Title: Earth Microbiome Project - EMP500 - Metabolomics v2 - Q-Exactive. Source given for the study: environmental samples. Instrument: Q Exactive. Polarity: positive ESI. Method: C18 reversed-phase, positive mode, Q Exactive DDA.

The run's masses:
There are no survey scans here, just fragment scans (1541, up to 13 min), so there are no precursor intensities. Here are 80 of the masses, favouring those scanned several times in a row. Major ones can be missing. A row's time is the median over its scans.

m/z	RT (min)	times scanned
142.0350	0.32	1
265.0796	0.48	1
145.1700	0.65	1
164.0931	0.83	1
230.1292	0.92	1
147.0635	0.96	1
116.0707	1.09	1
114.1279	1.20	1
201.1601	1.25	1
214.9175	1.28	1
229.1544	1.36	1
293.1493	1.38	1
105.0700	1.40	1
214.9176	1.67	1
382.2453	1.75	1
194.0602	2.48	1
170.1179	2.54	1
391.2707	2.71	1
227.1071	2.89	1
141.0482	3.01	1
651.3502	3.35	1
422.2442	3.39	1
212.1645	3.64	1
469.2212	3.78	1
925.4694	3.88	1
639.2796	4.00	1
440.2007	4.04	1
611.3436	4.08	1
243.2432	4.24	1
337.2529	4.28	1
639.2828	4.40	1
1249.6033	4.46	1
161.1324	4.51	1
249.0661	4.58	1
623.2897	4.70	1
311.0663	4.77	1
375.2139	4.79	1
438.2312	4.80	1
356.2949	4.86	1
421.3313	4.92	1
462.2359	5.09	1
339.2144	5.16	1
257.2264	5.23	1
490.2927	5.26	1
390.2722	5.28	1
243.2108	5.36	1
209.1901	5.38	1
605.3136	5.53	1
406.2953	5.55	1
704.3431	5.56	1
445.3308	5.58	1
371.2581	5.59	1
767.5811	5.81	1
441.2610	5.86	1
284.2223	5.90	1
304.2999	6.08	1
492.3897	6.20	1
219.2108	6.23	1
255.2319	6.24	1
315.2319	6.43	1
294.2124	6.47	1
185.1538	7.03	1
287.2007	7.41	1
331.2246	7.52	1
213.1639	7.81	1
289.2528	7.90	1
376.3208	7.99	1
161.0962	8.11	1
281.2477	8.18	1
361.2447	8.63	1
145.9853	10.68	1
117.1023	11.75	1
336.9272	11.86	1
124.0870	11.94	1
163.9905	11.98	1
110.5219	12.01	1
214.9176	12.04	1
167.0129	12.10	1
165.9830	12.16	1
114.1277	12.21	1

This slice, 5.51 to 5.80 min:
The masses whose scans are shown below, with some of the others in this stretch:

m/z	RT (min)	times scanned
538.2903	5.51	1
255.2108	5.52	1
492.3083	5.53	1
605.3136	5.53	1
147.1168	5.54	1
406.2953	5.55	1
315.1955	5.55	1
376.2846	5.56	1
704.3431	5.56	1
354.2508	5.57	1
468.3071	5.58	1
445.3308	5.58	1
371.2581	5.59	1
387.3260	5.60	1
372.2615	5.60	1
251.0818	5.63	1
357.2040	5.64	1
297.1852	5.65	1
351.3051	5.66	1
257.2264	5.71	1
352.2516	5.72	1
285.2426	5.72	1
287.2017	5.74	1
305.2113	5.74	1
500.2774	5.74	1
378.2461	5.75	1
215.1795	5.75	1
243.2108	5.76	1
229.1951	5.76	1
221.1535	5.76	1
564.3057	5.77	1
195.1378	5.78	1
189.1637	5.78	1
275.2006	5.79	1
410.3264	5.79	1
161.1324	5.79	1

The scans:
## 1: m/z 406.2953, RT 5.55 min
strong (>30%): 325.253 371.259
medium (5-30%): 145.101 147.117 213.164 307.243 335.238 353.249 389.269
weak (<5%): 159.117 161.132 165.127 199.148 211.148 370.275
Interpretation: The ion is C24H40NO4+. Confidence 1.00. Likely class: Steroids and steroid derivatives.
Peaks: 145.101 C11H13+; 147.117 C11H15+; 213.164 C16H21+ (loss of C8H19NO4); 307.243 C23H31+; 325.253 C23H33O+; 335.238 C24H31O+; 353.249 C24H33O2+ (loss of 2 H2O + NH3); 371.259 C24H35O3+ (loss of H2O + NH3); 389.269 C24H37O4+ (loss of NH3)

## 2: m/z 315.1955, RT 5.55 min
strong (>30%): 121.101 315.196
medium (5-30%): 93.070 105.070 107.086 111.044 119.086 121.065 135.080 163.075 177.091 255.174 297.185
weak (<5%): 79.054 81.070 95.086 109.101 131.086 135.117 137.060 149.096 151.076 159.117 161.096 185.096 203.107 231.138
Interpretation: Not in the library, but it fragments like Exemestane (C=C1CC2C(CCC3(C)C(=O)CCC23)C2(C)C=CC(=O)C=C12) offset by +18.0106 = +H2O. That gives C20H27O3+. The scaffold is a hypothesis.
Peaks: 79.054 C6H7+; 81.070 C6H9+; 93.070 C7H9+; 95.086 C7H11+; 105.070 C8H9+; 107.086 C8H11+; 119.086 C9H11+ (loss of C11H16O3); 121.065 C8H9O+ (loss of C12H18O2); 121.101 C9H13+ (loss of C11H14O3); 131.086 C10H11+ (loss of C10H16O3); 135.080 C9H11O+ (loss of C11H16O2); 135.117 C10H15+ (loss of C10H12O3); 149.096 C10H13O+ (loss of C10H14O2); 151.076 C9H11O2+ (loss of C11H16O); 161.096 C11H13O+ (loss of C9H14O2); 163.075 C10H11O2+ (loss of C10H16O); 177.091 C11H13O2+ (loss of C9H14O); 185.096 C13H13O+ (loss of C7H14O2); 203.107 C13H15O2+ (loss of C7H12O); 297.185 C20H25O2+ (loss of H2O); 315.196 C20H27O3+ precursor

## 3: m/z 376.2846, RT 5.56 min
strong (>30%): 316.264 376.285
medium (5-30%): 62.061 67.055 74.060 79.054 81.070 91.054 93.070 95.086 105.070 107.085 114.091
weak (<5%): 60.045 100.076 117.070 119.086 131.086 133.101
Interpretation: The ion is C23H38NO3+. Confidence 0.99.
Peaks: 62.061 C2H8NO+; 67.055 C5H7+; 74.060 C3H8NO+; 79.054 C6H7+; 81.070 C6H9+; 91.054 C7H7+; 93.070 C7H9+; 95.086 C7H11+; 100.076 C5H10NO+; 105.070 C8H9+; 107.085 C8H11+; 114.091 C6H12NO+; 119.086 C9H11+; 131.086 C10H11+; 316.264 C21H34NO+ (loss of C2H4O2); 376.285 C23H38NO3+ precursor

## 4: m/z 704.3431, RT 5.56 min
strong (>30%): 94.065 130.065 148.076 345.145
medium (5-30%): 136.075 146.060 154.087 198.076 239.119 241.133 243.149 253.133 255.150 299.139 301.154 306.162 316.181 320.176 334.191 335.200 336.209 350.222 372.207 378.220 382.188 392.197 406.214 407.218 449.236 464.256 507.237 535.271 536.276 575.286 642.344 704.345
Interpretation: By mass alone: 154.087 C8H12NO2+, 136.075 C8H10NO+, 130.065 C9H8N+, 94.065 C6H8N+. Commonly read as 130.065 (indole methylene), though other structures fit.

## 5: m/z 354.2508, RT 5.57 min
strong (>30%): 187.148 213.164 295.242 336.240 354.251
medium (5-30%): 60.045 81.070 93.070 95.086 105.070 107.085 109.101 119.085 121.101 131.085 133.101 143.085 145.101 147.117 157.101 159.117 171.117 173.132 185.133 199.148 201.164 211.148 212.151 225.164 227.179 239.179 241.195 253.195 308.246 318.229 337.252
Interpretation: The ion is C24H33O2+. What was isolated is the M+1 isotope of that ion. Confidence 0.92.

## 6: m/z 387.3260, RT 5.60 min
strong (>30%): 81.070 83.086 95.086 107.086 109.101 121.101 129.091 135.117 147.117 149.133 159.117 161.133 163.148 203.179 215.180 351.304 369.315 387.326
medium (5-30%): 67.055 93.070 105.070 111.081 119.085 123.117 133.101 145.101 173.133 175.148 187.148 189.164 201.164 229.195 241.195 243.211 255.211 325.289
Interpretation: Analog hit: 24(S)-hydroxycholesterol | CC(C)C(O)CCC(C)C1CCC2C3CC=C4CC(O)CCC4(C)C3CCC12C | [M+H-H2O]+ | delta +1.9793 | +O -CH2. That gives C26H43O2+. The link is tentative.
Peaks: 67.055 C5H7+; 81.070 C6H9+; 83.086 C6H11+; 93.070 C7H9+; 95.086 C7H11+; 105.070 C8H9+; 107.086 C8H11+; 109.101 C8H13+; 111.081 C7H11O+; 119.085 C9H11+; 121.101 C9H13+; 123.117 C9H15+; 129.091 C7H13O2+; 133.101 C10H13+; 135.117 C10H15+; 145.101 C11H13+; 147.117 C11H15+; 149.133 C11H17+; 159.117 C12H15+; 161.133 C12H17+; 163.148 C12H19+; 173.133 C13H17+; 175.148 C13H19+; 187.148 C14H19+; 189.164 C14H21+ (loss of C12H22O2); 201.164 C15H21+ (loss of C11H22O2); 203.179 C15H23+ (loss of C11H20O2); 215.180 C16H23+ (loss of C10H20O2); 229.195 C17H25+ (loss of C9H18O2); 255.211 C19H27+ (loss of C7H16O2); 369.315 C26H41O+ (loss of H2O); 387.326 C26H43O2+ precursor

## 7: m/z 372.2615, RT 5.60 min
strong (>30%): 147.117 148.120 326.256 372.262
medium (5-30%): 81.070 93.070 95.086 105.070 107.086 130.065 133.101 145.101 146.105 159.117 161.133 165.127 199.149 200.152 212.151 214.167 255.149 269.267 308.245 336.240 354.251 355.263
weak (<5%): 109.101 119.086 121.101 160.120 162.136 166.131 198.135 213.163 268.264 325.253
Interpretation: The ion is C24H35O3+. What was isolated is the M+1 isotope of that ion.

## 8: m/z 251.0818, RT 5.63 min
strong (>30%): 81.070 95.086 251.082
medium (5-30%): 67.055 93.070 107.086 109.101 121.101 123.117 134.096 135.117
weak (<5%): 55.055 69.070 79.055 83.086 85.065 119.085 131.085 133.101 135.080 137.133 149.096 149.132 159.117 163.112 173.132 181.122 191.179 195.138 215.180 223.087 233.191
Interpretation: By mass alone: 159.117 C12H15+, 135.117 C10H15+, 133.101 C10H13+, 131.085 C10H11+, 123.117 C9H15+, 121.101 C9H13+, 109.101 C8H13+, 107.086 C8H11+, 95.086 C7H11+, 93.070 C7H9+, 83.086 C6H11+, 81.070 C6H9+, 79.055 C6H7+, 69.070 C5H9+, 67.055 C5H7+.

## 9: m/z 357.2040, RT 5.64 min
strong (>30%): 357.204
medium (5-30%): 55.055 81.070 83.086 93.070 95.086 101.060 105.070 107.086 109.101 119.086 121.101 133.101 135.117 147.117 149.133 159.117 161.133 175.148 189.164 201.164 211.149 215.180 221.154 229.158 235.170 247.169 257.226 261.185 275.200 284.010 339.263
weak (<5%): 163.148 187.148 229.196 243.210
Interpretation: Likely formula C20H30O4 ([M+Na]+, ion C20H30NaO4+). Confidence 0.77.
Peaks: 55.055 C4H7+; 81.070 C6H9+; 83.086 C6H11+; 93.070 C7H9+; 95.086 C7H11+; 101.060 C5H9O2+; 105.070 C8H9+; 107.086 C8H11+; 109.101 C8H13+; 119.086 C9H11+; 121.101 C9H13+; 133.101 C10H13+; 135.117 C10H15+; 147.117 C11H15+; 149.133 C11H17+; 159.117 C12H15+ (loss of C8H15NaO4); 161.133 C12H17+ (loss of C8H13NaO4); 163.148 C12H19+ (loss of C8H11NaO4); 175.148 C13H19+ (loss of C7H11NaO4); 187.148 C14H19+ (loss of C6H11NaO4); 189.164 C14H21+ (loss of C6H9NaO4); 201.164 C15H21+ (loss of C5H9NaO4); 211.149 C16H19+; 215.180 C16H23+ (loss of C4H7NaO4); 221.154 C14H21O2+ (loss of C6H9NaO2); 229.158 C16H21O+ (loss of C4H9NaO3); 229.196 C17H25+ (loss of C3H5NaO4); 235.170 C15H23O2+ (loss of C5H7NaO2); 243.210 C18H27+ (loss of C2H3NaO4); 247.169 C16H23O2+ (loss of C4H7NaO2); 261.185 C17H25O2+ (loss of C3H5NaO2); 275.200 C18H27O2+ (loss of C2H3NaO2); 357.204 C20H30NaO4+ precursor

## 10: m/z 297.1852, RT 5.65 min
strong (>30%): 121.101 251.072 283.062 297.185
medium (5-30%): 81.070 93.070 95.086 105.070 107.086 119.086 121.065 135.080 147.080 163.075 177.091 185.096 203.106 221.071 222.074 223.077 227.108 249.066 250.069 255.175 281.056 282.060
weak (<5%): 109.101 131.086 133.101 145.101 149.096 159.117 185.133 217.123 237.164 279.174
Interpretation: The ion is C20H25O2+.

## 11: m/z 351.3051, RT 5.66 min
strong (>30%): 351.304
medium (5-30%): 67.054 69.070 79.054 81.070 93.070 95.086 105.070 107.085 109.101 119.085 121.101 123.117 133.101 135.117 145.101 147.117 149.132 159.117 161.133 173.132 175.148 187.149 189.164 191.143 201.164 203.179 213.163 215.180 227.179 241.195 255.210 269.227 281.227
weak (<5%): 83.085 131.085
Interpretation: By mass alone: 173.132 C13H17+, 161.133 C12H17+, 159.117 C12H15+, 149.132 C11H17+, 147.117 C11H15+, 145.101 C11H13+, 135.117 C10H15+, 133.101 C10H13+, 131.085 C10H11+, 123.117 C9H15+, 121.101 C9H13+, 119.085 C9H11+, 109.101 C8H13+, 107.085 C8H11+, 105.070 C8H9+, 95.086 C7H11+, 93.070 C7H9+, 83.085 C6H11+, 81.070 C6H9+, 79.054 C6H7+, 69.070 C5H9+, 67.054 C5H7+.

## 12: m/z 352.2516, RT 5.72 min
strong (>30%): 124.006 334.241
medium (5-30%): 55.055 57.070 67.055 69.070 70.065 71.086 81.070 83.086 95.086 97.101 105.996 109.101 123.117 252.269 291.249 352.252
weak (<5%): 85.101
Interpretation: Likely formula C17H37NO4S ([M+H]+, ion C17H38NO4S+). Confidence 0.98.
Peaks: 55.055 C4H7+; 57.070 C4H9+; 67.055 C5H7+; 69.070 C5H9+; 70.065 C4H8N+; 71.086 C5H11+; 81.070 C6H9+; 83.086 C6H11+; 95.086 C7H11+; 97.101 C7H13+; 105.996 C2H4NO2S+; 109.101 C8H13+; 123.117 C9H15+; 124.006 C2H6NO3S+; 252.269 C17H34N+; 334.241 C17H36NO3S+ (loss of H2O); 352.252 C17H38NO4S+ precursor

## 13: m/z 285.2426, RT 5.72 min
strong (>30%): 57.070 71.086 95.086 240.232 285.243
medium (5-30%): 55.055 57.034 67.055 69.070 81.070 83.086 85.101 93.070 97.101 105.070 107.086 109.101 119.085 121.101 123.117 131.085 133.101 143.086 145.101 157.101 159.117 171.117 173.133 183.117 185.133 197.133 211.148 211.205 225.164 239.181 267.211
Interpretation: The ion is C17H33O3+. Confidence 1.00.
Peaks: 55.055 C4H7+; 57.034 C3H5O+; 57.070 C4H9+; 67.055 C5H7+; 69.070 C5H9+; 71.086 C5H11+; 81.070 C6H9+; 83.086 C6H11+; 85.101 C6H13+; 93.070 C7H9+; 95.086 C7H11+ (loss of C10H22O3); 97.101 C7H13+ (loss of C10H20O3); 105.070 C8H9+; 107.086 C8H11+; 109.101 C8H13+ (loss of C9H20O3); 119.085 C9H11+; 121.101 C9H13+; 123.117 C9H15+ (loss of C8H18O3); 131.085 C10H11+; 133.101 C10H13+; 145.101 C11H13+; 211.205 C14H27O+ (loss of C3H6O2); 285.243 C17H33O3+ precursor

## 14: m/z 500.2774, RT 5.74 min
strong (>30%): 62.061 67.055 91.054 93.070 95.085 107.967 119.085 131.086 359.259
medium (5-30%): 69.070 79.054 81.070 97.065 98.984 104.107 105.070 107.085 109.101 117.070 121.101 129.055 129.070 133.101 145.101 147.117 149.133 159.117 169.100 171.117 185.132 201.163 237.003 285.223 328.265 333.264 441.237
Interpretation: lysophosphatidylethanolamine; LPE 20:5; C25H42NO7P; [M+H]+.
Peaks: 62.061 C2H8NO+; 67.055 C5H7+; 69.070 C5H9+; 79.054 C6H7+; 81.070 C6H9+; 91.054 C7H7+; 93.070 C7H9+; 95.085 C7H11+; 97.065 C6H9O+; 98.984 H4O4P+; 105.070 C8H9+; 107.085 C8H11+; 109.101 C8H13+; 117.070 C9H9+; 119.085 C9H11+; 121.101 C9H13+; 129.055 C6H9O3+; 129.070 C10H9+; 131.086 C10H11+; 133.101 C10H13+; 145.101 C11H13+; 147.117 C11H15+; 149.133 C11H17+; 159.117 C12H15+; 169.100 C13H13+; 171.117 C13H15+; 185.132 C14H17+; 201.163 C15H21+; 359.259 C23H35O3+ (loss of C2H8NO4P)

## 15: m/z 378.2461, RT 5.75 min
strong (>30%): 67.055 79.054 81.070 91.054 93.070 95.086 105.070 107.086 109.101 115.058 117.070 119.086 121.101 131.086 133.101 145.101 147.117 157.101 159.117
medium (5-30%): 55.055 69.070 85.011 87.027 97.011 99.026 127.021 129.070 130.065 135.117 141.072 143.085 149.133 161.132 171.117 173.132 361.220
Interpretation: Tentative composition C22H36NO2S+. Confidence 0.81.
Peaks: 55.055 C4H7+; 67.055 C5H7+; 69.070 C5H9+; 79.054 C6H7+; 81.070 C6H9+; 85.011 C4H5S+; 87.027 C4H7S+; 91.054 C7H7+; 93.070 C7H9+; 95.086 C7H11+; 97.011 C5H5S+; 99.026 C5H7S+; 105.070 C8H9+; 107.086 C8H11+; 109.101 C8H13+; 115.058 C6H11S+; 117.070 C9H9+; 119.086 C9H11+; 121.101 C9H13+; 127.021 C6H7OS+; 129.070 C10H9+; 130.065 C9H8N+; 131.086 C10H11+; 133.101 C10H13+; 135.117 C10H15+; 141.072 C8H13S+; 143.085 C11H11+; 145.101 C11H13+; 147.117 C11H15+; 149.133 C11H17+; 157.101 C12H13+; 159.117 C12H15+; 161.132 C12H17+; 171.117 C13H15+; 173.132 C13H17+; 361.220 C22H33O2S+ (loss of NH3)

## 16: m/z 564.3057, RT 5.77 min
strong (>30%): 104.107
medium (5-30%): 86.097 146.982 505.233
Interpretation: A weak lead: LPC 20:5, C28H48NO7P, [M+Na]+. Confidence 0.51.
Peaks: 86.097 C5H12N+; 104.107 C5H14NO+; 146.982 C2H5NaO4P+; 505.233 C25H39NaO7P+ (loss of C3H9N)

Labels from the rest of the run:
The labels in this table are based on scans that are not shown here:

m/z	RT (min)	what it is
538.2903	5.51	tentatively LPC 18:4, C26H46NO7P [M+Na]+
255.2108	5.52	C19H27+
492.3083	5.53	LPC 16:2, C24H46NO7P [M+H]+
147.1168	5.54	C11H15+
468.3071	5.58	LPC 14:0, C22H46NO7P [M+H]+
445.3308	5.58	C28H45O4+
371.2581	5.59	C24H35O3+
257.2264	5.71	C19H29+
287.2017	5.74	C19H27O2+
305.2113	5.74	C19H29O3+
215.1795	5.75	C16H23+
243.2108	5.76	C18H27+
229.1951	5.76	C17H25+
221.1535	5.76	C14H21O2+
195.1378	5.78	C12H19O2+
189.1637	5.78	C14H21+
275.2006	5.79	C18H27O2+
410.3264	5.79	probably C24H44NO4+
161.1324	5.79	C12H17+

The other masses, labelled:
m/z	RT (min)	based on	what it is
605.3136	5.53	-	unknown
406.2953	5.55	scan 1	C24H40NO4+
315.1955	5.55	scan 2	C20H27O3+
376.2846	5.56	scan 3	C23H38NO3+
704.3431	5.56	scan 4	unknown
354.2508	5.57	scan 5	perhaps an isotope peak of C24H33O2+
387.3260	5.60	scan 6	C26H43O2+
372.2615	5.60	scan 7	perhaps an isotope peak of C24H35O3+
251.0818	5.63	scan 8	unknown
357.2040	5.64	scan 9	probably C20H30O4 [M+Na]+
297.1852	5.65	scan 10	probably C20H25O2+
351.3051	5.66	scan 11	unknown
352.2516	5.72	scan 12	probably C17H37NO4S [M+H]+
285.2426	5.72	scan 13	C17H33O3+
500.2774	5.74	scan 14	LPE 20:5, C25H42NO7P [M+H]+
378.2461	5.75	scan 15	tentatively C22H36NO2S+
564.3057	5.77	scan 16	tentatively LPC 20:5, C28H48NO7P [M+Na]+